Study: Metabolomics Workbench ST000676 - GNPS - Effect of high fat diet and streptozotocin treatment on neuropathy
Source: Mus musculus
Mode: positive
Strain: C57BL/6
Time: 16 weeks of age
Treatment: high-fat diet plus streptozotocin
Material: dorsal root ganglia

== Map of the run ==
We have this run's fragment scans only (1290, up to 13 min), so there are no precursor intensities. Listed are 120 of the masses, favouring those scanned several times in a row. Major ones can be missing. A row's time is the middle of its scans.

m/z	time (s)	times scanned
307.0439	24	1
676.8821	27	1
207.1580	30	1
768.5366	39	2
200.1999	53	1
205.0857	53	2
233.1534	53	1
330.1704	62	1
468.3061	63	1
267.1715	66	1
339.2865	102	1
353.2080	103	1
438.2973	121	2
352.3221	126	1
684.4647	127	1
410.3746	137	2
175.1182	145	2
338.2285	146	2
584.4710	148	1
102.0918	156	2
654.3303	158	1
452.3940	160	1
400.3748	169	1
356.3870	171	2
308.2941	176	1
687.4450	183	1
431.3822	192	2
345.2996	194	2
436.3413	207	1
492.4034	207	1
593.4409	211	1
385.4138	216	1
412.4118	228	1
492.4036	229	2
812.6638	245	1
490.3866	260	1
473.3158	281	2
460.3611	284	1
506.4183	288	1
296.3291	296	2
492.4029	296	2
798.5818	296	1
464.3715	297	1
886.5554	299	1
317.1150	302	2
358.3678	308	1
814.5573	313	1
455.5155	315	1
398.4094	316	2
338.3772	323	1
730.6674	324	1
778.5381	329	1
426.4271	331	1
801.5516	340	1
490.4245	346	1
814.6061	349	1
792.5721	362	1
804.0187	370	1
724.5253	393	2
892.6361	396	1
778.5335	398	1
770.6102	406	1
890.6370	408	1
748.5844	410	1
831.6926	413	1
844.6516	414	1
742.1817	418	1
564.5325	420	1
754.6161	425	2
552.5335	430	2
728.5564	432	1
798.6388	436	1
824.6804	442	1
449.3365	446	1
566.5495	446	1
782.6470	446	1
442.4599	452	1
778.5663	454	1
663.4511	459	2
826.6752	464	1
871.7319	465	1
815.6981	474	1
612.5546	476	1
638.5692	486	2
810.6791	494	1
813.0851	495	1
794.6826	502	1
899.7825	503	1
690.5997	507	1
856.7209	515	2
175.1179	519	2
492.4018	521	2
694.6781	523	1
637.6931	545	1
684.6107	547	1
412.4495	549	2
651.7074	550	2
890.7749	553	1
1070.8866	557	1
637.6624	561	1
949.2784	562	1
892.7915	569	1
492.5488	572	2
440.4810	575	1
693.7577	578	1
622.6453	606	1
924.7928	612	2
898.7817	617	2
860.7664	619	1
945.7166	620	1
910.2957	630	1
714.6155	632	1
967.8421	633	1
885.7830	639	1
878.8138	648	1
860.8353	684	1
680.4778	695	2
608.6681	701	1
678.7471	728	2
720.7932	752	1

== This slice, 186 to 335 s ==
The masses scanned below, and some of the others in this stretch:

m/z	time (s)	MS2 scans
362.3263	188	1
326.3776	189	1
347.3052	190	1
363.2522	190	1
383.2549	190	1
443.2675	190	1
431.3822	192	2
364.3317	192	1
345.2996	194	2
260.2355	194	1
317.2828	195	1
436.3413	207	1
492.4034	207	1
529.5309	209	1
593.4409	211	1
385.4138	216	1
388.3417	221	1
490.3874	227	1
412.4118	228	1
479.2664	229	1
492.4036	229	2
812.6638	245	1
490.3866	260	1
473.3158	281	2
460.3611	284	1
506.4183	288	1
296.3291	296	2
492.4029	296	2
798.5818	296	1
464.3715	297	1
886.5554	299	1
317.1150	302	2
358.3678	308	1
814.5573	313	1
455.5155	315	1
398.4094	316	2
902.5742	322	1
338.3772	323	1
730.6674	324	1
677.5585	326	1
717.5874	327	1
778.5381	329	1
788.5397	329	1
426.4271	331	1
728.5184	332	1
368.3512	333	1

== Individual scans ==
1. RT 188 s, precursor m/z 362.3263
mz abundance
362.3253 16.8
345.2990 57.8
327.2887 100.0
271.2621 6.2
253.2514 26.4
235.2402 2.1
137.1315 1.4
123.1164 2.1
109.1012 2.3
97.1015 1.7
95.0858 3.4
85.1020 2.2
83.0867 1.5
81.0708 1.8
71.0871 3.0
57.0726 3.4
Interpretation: Fragment formulas: 345.2990 C20H41O4+, 327.2887 C20H39O3+, 253.2514 C17H33O+. Likely the lipid MG 17:0 (C20H40O4, [M+NH4]+).

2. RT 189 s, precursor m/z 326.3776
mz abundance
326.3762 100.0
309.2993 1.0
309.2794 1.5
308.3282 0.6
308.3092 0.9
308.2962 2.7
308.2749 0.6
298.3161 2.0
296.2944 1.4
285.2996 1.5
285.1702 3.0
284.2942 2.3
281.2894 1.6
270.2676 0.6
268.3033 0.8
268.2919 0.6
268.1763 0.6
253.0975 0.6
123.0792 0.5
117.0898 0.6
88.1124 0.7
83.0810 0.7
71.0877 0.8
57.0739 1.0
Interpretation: Ion formula probably C22H48N+. A better scan would help confirm this.

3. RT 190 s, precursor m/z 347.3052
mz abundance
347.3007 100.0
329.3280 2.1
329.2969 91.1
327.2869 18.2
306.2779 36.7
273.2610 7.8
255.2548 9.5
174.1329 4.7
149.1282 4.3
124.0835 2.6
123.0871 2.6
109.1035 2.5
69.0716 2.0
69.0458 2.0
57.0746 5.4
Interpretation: Neutral losses: H2O to 329.2969. Ion formula C20H41O4+; adduct and structure open. What was isolated is the M+2 isotope of that ion.

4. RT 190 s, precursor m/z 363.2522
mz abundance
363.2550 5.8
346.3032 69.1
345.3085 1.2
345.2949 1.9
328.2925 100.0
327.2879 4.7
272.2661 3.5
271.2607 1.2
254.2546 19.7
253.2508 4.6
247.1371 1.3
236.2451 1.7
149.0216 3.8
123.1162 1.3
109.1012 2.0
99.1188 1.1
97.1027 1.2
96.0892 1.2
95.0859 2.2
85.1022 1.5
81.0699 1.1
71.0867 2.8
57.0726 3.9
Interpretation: Ion formula probably C22H35O4+. Some main peaks are unassigned, so the spectrum may be mixed.

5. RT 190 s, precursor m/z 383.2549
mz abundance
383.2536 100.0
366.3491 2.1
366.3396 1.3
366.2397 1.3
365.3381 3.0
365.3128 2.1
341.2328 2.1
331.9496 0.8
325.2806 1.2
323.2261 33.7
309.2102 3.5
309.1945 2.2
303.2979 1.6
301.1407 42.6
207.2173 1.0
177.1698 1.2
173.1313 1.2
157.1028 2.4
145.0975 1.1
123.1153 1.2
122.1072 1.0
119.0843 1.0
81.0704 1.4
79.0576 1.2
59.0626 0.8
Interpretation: Elutes with scan 1, and the two masses fit one molecule, C20H40O4, as [M+NH4]+ there and [M+K]+ here. So this ion is probably C20H40KO4+.

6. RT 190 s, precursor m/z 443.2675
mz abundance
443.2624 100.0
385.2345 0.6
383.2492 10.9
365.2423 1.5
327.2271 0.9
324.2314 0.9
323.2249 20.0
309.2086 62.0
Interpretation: Neutral losses: C2H4O2 to 383.2492. Tentative formulas, best first: C29H35N2O2+, score 0.58; C21H39N4O4S+, score 0.11. Top candidate: [M+H]+ of C29H34N2O2. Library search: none.

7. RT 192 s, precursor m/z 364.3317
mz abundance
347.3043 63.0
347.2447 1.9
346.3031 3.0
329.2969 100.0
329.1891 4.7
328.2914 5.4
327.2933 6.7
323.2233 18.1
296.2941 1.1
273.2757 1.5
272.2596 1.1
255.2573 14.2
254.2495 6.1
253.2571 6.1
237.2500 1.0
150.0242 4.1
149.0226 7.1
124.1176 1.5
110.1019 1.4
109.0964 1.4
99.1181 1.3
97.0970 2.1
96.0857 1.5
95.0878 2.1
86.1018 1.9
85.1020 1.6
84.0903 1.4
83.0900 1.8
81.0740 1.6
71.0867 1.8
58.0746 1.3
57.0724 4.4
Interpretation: Neutral losses: H2O + NH3 to 329.2969. Tentative formulas, best first: C22H42N3O+, score 0.82. Top candidate: [M+H]+ of C22H41N3O. Assuming C22H42N3O+: peaks explained: 347.3043 C22H39N2O+, 329.2969 C22H37N2+. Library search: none.

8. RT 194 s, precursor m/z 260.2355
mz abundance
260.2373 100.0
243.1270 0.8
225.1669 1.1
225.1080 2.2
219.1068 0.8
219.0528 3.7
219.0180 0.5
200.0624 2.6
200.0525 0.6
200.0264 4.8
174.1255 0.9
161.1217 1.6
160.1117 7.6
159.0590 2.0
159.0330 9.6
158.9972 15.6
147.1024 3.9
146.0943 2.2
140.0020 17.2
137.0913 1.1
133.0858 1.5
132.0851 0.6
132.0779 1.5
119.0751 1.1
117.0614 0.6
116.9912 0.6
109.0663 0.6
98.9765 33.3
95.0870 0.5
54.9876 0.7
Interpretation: Low-mass fragments fit 160.1117 C11H14N+. No formula scored well. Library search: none.

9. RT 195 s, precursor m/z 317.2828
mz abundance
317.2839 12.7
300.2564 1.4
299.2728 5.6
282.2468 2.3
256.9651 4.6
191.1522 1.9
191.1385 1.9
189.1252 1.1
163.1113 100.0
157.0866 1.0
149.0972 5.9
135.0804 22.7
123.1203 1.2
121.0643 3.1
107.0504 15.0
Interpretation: Fragments: 299.2728 C22H35+, 163.1113 C11H15O+, 135.0804 C9H11O+. Ion formula probably C22H37O+.

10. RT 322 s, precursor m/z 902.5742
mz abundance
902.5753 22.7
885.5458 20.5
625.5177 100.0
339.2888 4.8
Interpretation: Assigned product ions: 885.5458 C47H82O13P+, 339.2888 C21H39O3+. C47H85NO13P+; most likely C47H81O13P as [M+NH4]+. No structure assigned. Likely class: Glycerophospholipids.

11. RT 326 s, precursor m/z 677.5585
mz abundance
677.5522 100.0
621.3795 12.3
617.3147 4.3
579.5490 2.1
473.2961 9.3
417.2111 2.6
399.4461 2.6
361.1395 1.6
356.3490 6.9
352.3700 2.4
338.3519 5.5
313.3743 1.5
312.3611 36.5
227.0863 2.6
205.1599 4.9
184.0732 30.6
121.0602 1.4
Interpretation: Assigned ions: 312.3611 C21H46N+, 184.0732 C5H15NO4P+. Lipid: SM 32:0;O2 (C37H77N2O6P, [M+H]+).

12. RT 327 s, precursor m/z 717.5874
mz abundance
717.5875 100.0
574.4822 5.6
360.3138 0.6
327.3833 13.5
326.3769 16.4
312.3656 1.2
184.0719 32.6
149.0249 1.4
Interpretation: Fragments are those of a sphingomyelin. Mass fits SM 35:1;O2, C40H81N2O6P, as [M+H]+.

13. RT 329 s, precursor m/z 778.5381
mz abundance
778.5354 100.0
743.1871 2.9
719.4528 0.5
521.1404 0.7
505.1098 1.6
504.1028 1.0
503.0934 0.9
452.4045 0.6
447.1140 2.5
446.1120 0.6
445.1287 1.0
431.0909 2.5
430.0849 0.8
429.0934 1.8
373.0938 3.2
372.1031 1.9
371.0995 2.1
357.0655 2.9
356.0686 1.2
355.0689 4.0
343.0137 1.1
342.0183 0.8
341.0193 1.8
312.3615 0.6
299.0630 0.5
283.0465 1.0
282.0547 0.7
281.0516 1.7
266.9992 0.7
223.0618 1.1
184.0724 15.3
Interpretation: Assigned product ions: 312.3615 C21H46N+, 184.0724 C5H15NO4P+. Fragments are those of a phosphatidylcholine. Mass fits PC 36:6, C44H76NO8P, as [M+H]+.

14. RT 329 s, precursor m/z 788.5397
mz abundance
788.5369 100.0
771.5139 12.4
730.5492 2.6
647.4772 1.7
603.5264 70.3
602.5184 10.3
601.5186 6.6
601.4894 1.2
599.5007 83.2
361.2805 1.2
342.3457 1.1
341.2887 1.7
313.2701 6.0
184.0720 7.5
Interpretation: phosphatidylglycerol (or its isomer BMP); PG 36:4; C42H75O10P; [M+NH4]+.

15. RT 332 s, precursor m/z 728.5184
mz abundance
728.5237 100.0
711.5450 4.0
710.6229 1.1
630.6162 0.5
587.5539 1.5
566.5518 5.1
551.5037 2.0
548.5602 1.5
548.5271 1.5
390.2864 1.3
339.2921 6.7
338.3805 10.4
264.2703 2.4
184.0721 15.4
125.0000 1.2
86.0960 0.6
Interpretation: Peaks explained: 566.5518 C36H72NO3+, 551.5037 C35H67O4+. phosphatidylcholine; PC 32:3; C40H74NO8P; [M+H]+.

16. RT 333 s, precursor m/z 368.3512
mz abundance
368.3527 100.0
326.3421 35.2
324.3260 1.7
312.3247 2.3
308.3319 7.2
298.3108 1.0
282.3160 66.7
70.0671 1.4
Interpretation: Assigned product ions: 326.3421 C21H44NO+, 308.3319 C21H42N+, 282.3160 C19H40N+. Ion formula C23H46NO2+; adduct and structure open.

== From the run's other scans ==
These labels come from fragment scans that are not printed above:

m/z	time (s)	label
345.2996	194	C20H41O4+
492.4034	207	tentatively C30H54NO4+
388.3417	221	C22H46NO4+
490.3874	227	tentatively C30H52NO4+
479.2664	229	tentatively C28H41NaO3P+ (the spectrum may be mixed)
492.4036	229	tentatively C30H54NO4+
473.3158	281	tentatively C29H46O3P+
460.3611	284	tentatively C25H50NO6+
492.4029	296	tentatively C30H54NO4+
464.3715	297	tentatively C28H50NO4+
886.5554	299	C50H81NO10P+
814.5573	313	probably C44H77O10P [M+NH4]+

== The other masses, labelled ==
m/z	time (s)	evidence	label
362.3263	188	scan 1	likely MG 17:0, C20H40O4 [M+NH4]+
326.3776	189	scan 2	tentatively C22H48N+
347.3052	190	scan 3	perhaps an isotope peak of C20H41O4+
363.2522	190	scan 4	tentatively C22H35O4+ (the spectrum may be mixed)
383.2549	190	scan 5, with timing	probably [M+K]+ of the molecule that gives 362.3263 (likely MG 17:0)
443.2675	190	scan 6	unknown
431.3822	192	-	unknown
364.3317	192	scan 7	unknown
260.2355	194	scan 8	unknown
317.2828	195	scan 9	tentatively C22H37O+
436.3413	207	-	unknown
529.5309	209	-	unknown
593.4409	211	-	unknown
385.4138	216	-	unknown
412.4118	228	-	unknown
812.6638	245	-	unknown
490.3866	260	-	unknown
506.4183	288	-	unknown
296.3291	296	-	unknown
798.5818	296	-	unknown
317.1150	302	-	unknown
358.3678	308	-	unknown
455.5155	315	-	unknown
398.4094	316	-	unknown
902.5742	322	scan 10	probably C47H81O13P [M+NH4]+
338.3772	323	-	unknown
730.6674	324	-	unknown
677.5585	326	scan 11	SM 32:0;O2, C37H77N2O6P [M+H]+
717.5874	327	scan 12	SM 35:1;O2, C40H81N2O6P [M+H]+
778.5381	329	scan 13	PC 36:6, C44H76NO8P [M+H]+
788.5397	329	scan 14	PG 36:4 or its isomer BMP, C42H75O10P [M+NH4]+
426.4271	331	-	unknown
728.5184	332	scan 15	PC 32:3, C40H74NO8P [M+H]+
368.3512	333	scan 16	C23H46NO2+

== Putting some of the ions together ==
- At 188 s, 2 masses probably come from one molecule, likely MG 17:0 (C20H40O4): 362.3263 [M+NH4]+ and 383.2549 [M+K]+.